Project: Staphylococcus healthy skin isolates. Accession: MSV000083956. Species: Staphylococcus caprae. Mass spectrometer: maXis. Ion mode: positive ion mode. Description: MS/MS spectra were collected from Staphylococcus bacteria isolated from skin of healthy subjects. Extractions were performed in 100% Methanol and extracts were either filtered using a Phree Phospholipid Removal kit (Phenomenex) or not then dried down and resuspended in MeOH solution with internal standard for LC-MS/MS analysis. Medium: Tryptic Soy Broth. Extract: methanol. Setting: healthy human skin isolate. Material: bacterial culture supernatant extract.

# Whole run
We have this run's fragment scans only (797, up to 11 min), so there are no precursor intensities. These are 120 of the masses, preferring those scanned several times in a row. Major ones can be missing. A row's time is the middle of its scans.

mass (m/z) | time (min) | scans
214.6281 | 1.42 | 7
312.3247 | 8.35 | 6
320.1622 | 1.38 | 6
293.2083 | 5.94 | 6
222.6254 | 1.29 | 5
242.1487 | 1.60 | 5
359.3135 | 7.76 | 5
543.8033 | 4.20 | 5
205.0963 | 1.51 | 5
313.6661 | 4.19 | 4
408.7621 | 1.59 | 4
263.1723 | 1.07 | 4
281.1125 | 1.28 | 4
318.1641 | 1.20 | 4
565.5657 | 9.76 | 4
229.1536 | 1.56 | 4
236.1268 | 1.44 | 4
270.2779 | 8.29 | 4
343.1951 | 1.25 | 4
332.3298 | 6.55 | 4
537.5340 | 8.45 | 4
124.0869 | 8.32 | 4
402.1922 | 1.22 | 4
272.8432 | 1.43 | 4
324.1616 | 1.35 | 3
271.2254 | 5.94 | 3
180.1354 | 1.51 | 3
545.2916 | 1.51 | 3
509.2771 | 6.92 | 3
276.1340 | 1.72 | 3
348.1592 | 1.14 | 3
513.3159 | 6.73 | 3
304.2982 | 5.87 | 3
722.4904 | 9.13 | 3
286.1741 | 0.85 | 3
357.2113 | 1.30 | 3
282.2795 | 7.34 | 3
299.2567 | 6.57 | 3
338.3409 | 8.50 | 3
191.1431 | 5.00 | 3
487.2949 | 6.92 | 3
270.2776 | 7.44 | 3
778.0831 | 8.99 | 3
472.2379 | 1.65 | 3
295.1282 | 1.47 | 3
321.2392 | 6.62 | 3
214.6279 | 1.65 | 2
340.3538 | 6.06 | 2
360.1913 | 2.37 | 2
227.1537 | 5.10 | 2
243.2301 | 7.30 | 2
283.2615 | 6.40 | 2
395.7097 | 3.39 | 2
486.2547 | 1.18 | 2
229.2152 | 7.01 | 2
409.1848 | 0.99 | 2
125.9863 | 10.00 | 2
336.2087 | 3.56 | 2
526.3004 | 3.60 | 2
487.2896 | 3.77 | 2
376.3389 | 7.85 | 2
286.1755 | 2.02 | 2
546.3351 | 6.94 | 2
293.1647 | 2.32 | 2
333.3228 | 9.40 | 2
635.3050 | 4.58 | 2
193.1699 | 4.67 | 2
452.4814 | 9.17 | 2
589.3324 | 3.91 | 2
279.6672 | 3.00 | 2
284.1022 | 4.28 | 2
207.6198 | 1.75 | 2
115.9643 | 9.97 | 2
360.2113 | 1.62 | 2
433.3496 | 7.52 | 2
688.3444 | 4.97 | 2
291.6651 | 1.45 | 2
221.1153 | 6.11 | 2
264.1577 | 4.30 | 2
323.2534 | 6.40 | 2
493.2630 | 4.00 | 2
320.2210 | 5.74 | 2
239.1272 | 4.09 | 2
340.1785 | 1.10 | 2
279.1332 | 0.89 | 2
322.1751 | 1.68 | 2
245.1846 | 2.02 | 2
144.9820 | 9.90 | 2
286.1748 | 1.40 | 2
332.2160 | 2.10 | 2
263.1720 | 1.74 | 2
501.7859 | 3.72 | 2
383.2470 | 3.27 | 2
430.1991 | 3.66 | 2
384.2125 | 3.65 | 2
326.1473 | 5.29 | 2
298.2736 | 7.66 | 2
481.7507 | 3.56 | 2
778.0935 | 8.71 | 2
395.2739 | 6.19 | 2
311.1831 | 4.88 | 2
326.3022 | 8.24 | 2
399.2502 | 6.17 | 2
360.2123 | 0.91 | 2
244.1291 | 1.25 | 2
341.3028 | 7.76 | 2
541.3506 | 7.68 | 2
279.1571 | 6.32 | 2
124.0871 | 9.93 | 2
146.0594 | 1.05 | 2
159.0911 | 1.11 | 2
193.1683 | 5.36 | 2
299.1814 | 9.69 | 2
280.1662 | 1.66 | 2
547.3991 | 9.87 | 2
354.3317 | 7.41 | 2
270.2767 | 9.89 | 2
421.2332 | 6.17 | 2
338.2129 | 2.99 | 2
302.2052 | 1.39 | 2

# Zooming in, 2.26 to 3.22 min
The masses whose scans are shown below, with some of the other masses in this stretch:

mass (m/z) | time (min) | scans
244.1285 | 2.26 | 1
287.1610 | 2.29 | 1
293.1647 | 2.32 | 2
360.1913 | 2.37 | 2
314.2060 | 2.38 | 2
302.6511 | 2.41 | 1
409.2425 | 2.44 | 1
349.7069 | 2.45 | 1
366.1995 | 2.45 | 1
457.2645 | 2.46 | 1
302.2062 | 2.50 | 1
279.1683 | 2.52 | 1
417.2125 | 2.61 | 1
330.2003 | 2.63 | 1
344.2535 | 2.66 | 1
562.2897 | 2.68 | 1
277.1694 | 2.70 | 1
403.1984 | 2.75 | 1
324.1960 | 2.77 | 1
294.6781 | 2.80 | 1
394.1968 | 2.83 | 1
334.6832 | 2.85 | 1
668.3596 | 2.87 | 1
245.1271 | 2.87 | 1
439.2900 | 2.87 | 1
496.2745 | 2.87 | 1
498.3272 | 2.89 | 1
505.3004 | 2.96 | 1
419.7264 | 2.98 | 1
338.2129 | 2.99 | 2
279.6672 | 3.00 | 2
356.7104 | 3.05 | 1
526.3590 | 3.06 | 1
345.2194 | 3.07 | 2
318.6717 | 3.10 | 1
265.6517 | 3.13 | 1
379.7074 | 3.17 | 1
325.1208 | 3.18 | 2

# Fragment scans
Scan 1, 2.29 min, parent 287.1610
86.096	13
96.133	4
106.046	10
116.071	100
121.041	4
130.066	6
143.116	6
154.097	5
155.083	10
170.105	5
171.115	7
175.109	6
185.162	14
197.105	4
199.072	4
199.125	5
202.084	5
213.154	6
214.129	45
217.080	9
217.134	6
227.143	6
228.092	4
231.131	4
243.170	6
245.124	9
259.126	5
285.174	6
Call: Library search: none. No formula scored well. Small ions: 116.071 C5H10NO2+, 86.096 C5H12N+.

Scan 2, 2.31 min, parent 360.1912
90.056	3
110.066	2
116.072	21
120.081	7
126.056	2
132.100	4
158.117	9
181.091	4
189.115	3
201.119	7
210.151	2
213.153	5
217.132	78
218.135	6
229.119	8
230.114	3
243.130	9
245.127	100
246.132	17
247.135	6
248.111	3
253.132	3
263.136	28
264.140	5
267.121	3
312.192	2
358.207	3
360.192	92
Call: Tentatively Pro-Phe-Pro, O=C(NC(Cc1ccccc1)C(=O)N1CCCC1C(=O)O)C1CCCN1 or a related isomer (C19H25N3O4, [M+H]+). Class: Polypeptides.
Peak assignments:
- 116.072 C5H10NO2+
- 120.081 C8H10N+
- 158.117 C8H16NO2+
- 217.132 C13H17N2O+ (loss of C6H9NO3)
- 229.119 C10H17N2O4+ (loss of C9H9N)
- 245.127 C14H17N2O2+ (loss of C5H9NO2)
- 263.136 C14H19N2O3+ (loss of C5H7NO)
- 360.192 C19H26N3O4+ precursor

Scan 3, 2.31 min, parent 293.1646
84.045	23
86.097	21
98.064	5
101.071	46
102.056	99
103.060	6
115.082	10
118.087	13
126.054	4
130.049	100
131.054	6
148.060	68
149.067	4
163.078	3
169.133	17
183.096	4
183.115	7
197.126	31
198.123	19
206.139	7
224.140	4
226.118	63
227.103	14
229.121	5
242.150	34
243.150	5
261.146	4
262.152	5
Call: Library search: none. No formula scored well. Small ions: 118.087 C5H12NO2+, 102.056 C4H8NO2+, 101.071 C4H9N2O+, 86.097 C5H12N+, 84.045 C4H6NO+.

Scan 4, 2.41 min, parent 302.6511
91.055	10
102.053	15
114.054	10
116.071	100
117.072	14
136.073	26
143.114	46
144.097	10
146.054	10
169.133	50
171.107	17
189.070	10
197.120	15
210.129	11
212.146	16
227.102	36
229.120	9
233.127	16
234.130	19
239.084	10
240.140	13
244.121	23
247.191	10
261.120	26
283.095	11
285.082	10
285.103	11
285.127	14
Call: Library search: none. No formula scored well. Small ions: 102.053 C4H8NO2+.

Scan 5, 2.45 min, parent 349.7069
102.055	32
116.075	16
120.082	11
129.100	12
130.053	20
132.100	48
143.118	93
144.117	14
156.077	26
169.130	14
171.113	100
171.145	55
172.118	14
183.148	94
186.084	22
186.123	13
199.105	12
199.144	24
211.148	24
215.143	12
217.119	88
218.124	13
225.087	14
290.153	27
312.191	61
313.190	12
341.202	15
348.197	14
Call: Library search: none. No formula scored well. Small ions: 102.055 C4H8NO2+.

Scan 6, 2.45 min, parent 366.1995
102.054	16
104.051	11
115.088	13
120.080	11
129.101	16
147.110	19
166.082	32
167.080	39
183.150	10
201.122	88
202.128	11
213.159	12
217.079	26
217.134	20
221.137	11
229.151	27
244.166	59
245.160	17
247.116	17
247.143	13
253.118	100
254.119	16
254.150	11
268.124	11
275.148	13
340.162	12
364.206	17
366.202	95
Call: Tentatively Leu-Ser-Phe, CC(C)CC(N)C(=O)NC(CO)C(=O)NC(Cc1ccccc1)C(=O)O or a related isomer (C18H27N3O5, [M+H]+). A better scan would help confirm this.
Peak assignments:
- 102.054 C4H8NO2+
- 104.051 C7H6N+
- 115.088 C5H11N2O+
- 120.080 C8H10N+
- 129.101 C6H13N2O+
- 166.082 C4H12N3O4+
- 167.080 C8H11N2O2+ (loss of C10H17NO3)
- 183.150 C10H19N2O+ (loss of C8H9NO4)
- 201.122 C9H17N2O3+ (loss of C9H11NO2)
- 213.159 C11H21N2O2+ (loss of C7H7NO3)
- 217.134 C13H17N2O+ (loss of C5H11NO4)
- 244.166 C11H22N3O3+ (loss of C7H6O2)
- 247.143 C14H19N2O2+ (loss of C4H9NO3)
- 253.118 C12H17N2O4+ (loss of C6H11NO)
- 254.150 C12H20N3O3+ (loss of C6H8O2)
- 366.202 C18H28N3O5+ precursor
Ranked candidates for C18H27N3O5 [M+H]+:
- Leu-Ser-Phe, CC(C)CC(N)C(=O)NC(CO)C(=O)NC(Cc1ccccc1)C(=O)O: 0.26
- Ile-Ser-Phe, CCC(C)C(N)C(=O)NC(CO)C(=O)NC(Cc1ccccc1)C(=O)O: 0.08
- something else: 0.66

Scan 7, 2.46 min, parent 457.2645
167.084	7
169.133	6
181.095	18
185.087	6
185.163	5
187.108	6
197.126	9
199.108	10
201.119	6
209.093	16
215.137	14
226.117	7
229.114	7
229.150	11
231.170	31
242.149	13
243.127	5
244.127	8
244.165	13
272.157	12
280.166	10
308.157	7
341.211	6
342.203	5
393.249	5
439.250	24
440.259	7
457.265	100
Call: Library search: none. No formula scored well. Mass differences fit CH2O2 + H2O to 393.249.

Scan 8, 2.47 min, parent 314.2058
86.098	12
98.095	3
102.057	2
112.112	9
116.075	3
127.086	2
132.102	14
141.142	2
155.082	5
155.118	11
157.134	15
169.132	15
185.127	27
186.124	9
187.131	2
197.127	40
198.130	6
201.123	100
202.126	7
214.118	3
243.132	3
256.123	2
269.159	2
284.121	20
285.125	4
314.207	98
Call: The ion is C15H28N3O4+. A better scan would help confirm this.
Peak assignments:
- 86.098 C5H12N+
- 112.112 C7H14N+
- 132.102 C6H14NO2+ (loss of C9H14N2O2)
- 155.082 C7H11N2O2+ (loss of C8H17NO2)
- 155.118 C8H15N2O+ (loss of C7H13NO3)
- 157.134 C8H17N2O+ (loss of C7H11NO3)
- 169.132 C9H17N2O+ (loss of C6H11NO3)
- 185.127 C9H17N2O2+ (loss of C6H11NO2)
- 186.124 C8H16N3O2+ (loss of C7H12O2)
- 197.127 C10H17N2O2+ (loss of C5H11NO2)
- 201.123 C9H17N2O3+ (loss of C6H11NO)
- 314.207 C15H28N3O4+ precursor

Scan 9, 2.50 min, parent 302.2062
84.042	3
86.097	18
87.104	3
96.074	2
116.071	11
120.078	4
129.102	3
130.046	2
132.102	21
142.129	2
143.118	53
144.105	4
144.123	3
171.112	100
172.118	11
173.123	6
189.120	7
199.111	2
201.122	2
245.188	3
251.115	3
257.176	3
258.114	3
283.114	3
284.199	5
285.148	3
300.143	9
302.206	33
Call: Likely formula C14H27N3O4 ([M+H]+, ion C14H28N3O4+).
Peak assignments:
- 86.097 C5H12N+
- 116.071 C5H10NO2+ (loss of C9H18N2O2)
- 132.102 C6H14NO2+ (loss of C8H14N2O2)
- 143.118 C7H15N2O+ (loss of C7H13NO3)
- 171.112 C8H15N2O2+ (loss of C6H13NO2)
- 284.199 C14H26N3O3+ (loss of H2O)
- 302.206 C14H28N3O4+ precursor
Ranked candidates for C14H27N3O4 [M+H]+:
- CC(C)CC(N)C(=O)NCC(=O)NC(CC(C)C)C(=O)O: 0.07
- Gly-Leu-Leu, CC(C)CC(NC(=O)C(CC(C)C)NC(=O)CN)C(=O)O: 0.06
- Gly-Leu-Ile, CCC(C)C(NC(=O)C(CC(C)C)NC(=O)CN)C(=O)O: 0.06
- Gly-Ile-Leu, CCC(C)C(NC(=O)CN)C(=O)NC(CC(C)C)C(=O)O: 0.04
- Ala-Val-Leu, CC(C)CC(NC(=O)C(NC(=O)C(C)N)C(C)C)C(=O)O: 0.03
- something else: 0.74

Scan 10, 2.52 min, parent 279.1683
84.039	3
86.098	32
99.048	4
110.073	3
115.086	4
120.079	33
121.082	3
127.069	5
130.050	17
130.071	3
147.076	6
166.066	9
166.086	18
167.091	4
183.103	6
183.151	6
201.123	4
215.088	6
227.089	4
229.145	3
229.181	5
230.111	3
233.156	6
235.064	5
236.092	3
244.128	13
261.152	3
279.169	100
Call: Likely formula C15H22N2O3 ([M+H]+, ion C15H23N2O3+).
Peak assignments:
- 86.098 C5H12N+ (loss of C10H11NO3)
- 115.086 C5H11N2O+ (loss of C10H12O2)
- 120.079 C8H10N+ (loss of C7H13NO3)
- 130.050 C5H8NO3+ (loss of C10H15N)
- 147.076 C5H11N2O3+ (loss of C10H12)
- 166.066 C12H8N+
- 166.086 C9H12NO2+ (loss of C6H11NO)
- 183.103 C10H15O3+ (loss of C5H8N2)
- 183.151 C10H19N2O+ (loss of C5H4O2)
- 201.123 C9H17N2O3+ (loss of C6H6)
- 279.169 C15H23N2O3+ precursor
Ranked candidates for C15H22N2O3 [M+H]+:
- H-Leu-Phe-OH, CC(C)CC(N)C(=O)NC(Cc1ccccc1)C(=O)O: 0.14
- something else: 0.86

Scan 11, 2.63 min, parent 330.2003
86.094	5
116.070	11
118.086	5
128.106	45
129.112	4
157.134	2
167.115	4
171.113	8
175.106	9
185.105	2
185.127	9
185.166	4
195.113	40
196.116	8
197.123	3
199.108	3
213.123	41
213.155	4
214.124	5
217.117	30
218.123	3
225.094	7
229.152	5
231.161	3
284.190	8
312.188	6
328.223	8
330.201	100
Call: Tentative composition C15H28N3O5+.
Peak assignments:
- 86.094 C5H12N+
- 116.070 C5H10NO2+
- 118.086 C5H12NO2+
- 128.106 C7H14NO+
- 157.134 C8H17N2O+ (loss of C7H11NO4)
- 171.113 C8H15N2O2+ (loss of C7H13NO3)
- 175.106 C7H15N2O3+ (loss of C8H13NO2)
- 185.127 C9H17N2O2+ (loss of C6H11NO3)
- 185.166 C10H21N2O+ (loss of C5H7NO4)
- 195.113 C10H15N2O2+ (loss of C5H13NO3)
- 199.108 C9H15N2O3+ (loss of C6H13NO2)
- 213.123 C10H17N2O3+ (loss of C5H11NO2)
- 217.117 C9H17N2O4+ (loss of C6H11NO)
- 229.152 C11H21N2O3+ (loss of C4H7NO2)
- 231.161 C12H23O4+ (loss of C3H5N3O)
- 312.188 C15H26N3O4+ (loss of H2O)
- 330.201 C15H28N3O5+ precursor

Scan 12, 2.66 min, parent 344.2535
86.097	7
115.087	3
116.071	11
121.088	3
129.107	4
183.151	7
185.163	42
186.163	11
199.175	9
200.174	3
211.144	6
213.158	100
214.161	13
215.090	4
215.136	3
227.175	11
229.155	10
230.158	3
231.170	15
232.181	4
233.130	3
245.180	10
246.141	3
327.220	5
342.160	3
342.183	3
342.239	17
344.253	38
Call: Likely formula C17H33N3O4 ([M+H]+, ion C17H34N3O4+).
Peak assignments:
- 86.097 C5H12N+
- 116.071 C5H10NO2+
- 183.151 C10H19N2O+ (loss of C7H15NO3)
- 185.163 C10H21N2O+ (loss of C7H13NO3)
- 211.144 C11H19N2O2+ (loss of C6H15NO2)
- 213.158 C11H21N2O2+ (loss of C6H13NO2)
- 227.175 C12H23N2O2+ (loss of C5H11NO2)
- 229.155 C11H21N2O3+ (loss of C6H13NO)
- 231.170 C11H23N2O3+ (loss of C6H11NO)
- 344.253 C17H34N3O4+ precursor

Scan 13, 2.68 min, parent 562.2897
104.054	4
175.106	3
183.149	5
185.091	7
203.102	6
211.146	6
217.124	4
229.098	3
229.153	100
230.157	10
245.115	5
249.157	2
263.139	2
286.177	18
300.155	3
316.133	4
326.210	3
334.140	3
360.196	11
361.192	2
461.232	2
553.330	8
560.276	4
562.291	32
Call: Likely formula C24H43N5O8S ([M+H]+, ion C24H44N5O8S+).
Peak assignments:
- 183.149 C10H19N2O+
- 185.091 C8H13N2O3+
- 203.102 C8H15N2O4+
- 229.153 C11H21N2O3+
- 316.133 C13H22N3O4S+
- 562.291 C24H44N5O8S+ precursor

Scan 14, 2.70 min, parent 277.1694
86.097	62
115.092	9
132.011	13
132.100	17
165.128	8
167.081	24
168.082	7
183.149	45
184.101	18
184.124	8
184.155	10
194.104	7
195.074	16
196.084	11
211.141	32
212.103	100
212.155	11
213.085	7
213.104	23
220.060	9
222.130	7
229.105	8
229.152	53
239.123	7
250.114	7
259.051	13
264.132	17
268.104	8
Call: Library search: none. No formula scored well. Small ions: 86.097 C5H12N+.

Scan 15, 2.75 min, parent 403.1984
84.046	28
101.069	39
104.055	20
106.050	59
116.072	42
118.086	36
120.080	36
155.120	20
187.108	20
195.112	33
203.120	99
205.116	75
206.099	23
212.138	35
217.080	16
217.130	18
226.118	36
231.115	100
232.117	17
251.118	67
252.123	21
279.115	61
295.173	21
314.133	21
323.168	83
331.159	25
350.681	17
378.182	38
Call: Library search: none. No formula scored well. Small ions: 118.086 C5H12NO2+, 116.072 C5H10NO2+, 101.069 C4H9N2O+, 84.046 C4H6NO+.

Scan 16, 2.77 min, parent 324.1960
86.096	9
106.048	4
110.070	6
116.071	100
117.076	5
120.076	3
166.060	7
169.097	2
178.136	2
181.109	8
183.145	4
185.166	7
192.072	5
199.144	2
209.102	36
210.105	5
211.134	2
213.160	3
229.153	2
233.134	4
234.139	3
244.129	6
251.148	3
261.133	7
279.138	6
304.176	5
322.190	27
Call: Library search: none. No formula scored well. Small ions: 116.071 C5H10NO2+, 86.096 C5H12N+.

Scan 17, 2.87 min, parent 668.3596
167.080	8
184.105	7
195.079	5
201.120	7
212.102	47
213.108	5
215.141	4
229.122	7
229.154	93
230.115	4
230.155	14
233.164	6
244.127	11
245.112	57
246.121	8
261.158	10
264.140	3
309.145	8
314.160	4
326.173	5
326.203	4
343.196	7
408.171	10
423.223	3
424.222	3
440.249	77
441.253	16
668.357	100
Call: Likely formula C30H49N7O10 ([M+H]+, ion C30H50N7O10+). Class: Peptidomimetics.
Peak assignments:
- 167.080 C8H11N2O2+
- 212.102 C9H14N3O3+
- 229.154 C11H21N2O3+
- 233.164 C14H21N2O+
- 326.203 C11H28N5O6+

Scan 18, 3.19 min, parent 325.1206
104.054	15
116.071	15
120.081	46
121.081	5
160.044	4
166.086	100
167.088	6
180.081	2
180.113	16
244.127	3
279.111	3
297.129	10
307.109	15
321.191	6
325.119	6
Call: Likely formula C15H20N2O4S ([M+H]+, ion C15H21N2O4S+).
Peak assignments:
- 104.054 C4H10NS+
- 116.071 C5H10NO2+
- 120.081 C8H10N+
- 121.081 C4H13N2S+
- 160.044 C6H10NO2S+ (loss of C9H11NO2)
- 166.086 C9H12NO2+ (loss of C6H9NO2S)
- 297.129 C14H21N2O3S+ (loss of CO)
- 307.109 C15H19N2O3S+ (loss of H2O)
- 325.119 C15H21N2O4S+ precursor
Ranked candidates for C15H20N2O4S [M+H]+:
- N-formylmethionylphenylalanine, CSCCC(NC=O)C(=O)NC(Cc1ccccc1)C(=O)O: 0.52
- something else: 0.48

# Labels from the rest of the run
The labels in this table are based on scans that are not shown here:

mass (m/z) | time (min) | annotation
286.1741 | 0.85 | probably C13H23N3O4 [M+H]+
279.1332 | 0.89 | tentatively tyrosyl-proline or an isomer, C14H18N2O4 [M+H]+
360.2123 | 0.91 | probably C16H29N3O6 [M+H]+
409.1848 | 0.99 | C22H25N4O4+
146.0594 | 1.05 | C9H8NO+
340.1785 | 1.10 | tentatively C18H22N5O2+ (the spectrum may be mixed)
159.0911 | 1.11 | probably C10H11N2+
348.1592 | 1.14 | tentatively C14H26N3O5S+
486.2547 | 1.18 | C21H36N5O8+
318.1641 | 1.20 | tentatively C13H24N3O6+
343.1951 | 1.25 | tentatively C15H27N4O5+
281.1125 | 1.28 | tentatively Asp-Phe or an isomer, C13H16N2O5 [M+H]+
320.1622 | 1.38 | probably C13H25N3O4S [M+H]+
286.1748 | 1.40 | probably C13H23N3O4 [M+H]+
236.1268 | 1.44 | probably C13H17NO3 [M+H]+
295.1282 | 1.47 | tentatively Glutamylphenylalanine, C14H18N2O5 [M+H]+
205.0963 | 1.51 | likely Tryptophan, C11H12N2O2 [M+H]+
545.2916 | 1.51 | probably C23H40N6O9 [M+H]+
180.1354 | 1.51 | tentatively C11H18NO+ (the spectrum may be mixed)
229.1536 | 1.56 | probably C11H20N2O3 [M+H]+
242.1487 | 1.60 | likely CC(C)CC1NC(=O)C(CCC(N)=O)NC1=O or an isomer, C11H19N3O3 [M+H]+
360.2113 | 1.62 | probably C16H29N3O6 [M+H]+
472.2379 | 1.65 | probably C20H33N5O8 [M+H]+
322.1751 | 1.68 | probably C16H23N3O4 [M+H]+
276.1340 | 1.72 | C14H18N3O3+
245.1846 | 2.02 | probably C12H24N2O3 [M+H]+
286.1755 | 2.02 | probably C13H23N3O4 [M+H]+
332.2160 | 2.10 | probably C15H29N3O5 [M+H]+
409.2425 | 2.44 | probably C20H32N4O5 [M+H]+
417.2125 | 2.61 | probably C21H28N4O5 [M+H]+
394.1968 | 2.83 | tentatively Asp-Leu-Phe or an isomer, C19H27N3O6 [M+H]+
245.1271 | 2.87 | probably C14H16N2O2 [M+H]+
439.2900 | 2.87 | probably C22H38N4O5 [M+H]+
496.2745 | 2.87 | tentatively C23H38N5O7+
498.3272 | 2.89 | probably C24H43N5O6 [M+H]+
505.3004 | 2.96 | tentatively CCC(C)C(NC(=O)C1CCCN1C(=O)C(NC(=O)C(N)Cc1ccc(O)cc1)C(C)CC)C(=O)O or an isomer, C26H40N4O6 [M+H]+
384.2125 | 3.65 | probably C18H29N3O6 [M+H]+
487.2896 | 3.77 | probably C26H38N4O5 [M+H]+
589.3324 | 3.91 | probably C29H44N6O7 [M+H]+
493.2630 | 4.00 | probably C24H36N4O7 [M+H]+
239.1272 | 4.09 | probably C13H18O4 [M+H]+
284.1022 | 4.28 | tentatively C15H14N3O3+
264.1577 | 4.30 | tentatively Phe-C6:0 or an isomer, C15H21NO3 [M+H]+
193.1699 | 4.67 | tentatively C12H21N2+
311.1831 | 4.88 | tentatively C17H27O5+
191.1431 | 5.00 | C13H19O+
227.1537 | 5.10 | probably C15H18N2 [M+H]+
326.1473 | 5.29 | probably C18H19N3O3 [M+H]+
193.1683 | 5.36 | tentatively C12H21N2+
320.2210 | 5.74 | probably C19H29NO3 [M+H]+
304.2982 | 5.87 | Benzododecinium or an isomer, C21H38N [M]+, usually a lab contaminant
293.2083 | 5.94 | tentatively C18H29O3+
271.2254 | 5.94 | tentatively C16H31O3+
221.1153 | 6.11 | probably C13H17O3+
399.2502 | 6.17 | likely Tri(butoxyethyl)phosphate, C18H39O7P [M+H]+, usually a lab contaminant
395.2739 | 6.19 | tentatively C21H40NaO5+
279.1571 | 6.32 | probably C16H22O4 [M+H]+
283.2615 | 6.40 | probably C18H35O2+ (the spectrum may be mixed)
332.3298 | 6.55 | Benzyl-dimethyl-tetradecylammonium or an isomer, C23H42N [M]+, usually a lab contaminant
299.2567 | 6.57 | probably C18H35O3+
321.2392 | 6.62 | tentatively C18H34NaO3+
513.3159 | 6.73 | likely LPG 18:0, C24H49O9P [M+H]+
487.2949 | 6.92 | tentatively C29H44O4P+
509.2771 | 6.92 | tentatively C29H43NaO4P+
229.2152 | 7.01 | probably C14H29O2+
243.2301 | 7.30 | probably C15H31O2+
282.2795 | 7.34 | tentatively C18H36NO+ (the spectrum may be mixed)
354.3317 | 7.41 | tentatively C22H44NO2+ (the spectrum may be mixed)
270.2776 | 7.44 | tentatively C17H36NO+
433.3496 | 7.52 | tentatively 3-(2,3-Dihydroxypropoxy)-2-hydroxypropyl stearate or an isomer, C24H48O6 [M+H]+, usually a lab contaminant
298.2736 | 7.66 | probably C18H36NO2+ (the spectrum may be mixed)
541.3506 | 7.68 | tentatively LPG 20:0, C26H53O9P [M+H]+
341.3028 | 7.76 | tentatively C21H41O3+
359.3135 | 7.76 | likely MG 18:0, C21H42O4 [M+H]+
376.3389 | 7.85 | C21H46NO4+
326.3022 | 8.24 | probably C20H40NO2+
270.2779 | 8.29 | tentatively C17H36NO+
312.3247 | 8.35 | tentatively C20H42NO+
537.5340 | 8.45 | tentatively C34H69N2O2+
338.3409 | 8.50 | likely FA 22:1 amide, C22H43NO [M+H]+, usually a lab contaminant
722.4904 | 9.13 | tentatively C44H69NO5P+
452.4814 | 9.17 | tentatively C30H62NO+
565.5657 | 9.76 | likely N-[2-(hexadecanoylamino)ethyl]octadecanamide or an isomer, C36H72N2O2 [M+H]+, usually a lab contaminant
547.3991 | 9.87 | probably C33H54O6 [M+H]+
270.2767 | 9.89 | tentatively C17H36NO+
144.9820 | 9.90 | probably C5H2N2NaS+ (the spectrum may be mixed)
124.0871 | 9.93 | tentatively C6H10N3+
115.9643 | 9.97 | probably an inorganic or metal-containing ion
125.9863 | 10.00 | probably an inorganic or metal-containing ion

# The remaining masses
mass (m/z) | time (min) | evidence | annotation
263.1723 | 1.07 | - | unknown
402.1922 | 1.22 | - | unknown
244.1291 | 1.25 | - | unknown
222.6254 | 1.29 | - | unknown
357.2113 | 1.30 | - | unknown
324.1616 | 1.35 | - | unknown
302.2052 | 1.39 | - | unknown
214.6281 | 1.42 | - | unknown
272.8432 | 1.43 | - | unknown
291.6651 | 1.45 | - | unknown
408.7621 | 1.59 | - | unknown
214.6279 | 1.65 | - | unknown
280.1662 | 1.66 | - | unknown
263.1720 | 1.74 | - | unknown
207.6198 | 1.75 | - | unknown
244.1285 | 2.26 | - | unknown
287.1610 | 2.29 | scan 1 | unknown
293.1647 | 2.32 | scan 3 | unknown
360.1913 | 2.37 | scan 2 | tentatively Pro-Phe-Pro or an isomer, C19H25N3O4 [M+H]+
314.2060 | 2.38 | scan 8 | probably C15H28N3O4+
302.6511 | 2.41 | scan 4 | unknown
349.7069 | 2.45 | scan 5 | unknown
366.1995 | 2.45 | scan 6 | tentatively Leu-Ser-Phe or an isomer, C18H27N3O5 [M+H]+
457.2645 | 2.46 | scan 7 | unknown
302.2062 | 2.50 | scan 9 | probably C14H27N3O4 [M+H]+
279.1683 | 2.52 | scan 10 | probably C15H22N2O3 [M+H]+
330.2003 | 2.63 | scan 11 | tentatively C15H28N3O5+
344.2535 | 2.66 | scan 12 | probably C17H33N3O4 [M+H]+
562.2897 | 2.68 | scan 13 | probably C24H43N5O8S [M+H]+
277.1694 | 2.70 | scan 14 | unknown
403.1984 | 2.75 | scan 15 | unknown
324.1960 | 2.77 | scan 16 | unknown
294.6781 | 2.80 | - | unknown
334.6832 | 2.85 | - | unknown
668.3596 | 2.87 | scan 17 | probably C30H49N7O10 [M+H]+
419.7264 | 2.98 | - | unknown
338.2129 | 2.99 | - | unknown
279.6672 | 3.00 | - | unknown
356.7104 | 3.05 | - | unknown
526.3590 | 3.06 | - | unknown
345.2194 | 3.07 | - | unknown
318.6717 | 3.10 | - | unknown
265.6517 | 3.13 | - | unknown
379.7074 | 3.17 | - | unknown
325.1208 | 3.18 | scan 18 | probably C15H20N2O4S [M+H]+
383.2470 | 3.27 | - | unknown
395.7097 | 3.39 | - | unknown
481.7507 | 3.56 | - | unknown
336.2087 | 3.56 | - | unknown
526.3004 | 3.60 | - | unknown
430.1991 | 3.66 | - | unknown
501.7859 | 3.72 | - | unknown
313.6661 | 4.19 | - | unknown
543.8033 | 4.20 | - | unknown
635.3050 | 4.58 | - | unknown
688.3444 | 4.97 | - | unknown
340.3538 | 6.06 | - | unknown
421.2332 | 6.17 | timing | probably [M+Na]+ of the molecule that gives 399.2502 (likely Tri(butoxyethyl)phosphate), usually a lab contaminant
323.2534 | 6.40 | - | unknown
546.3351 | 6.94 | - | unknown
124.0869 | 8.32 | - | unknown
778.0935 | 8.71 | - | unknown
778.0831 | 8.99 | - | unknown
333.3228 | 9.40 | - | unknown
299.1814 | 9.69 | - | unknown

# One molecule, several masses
- At 6.17 min, 2 masses probably come from one molecule, likely Tri(butoxyethyl)phosphate (C18H39O7P), usually a lab contaminant: 399.2502 [M+H]+ and 421.2332 [M+Na]+.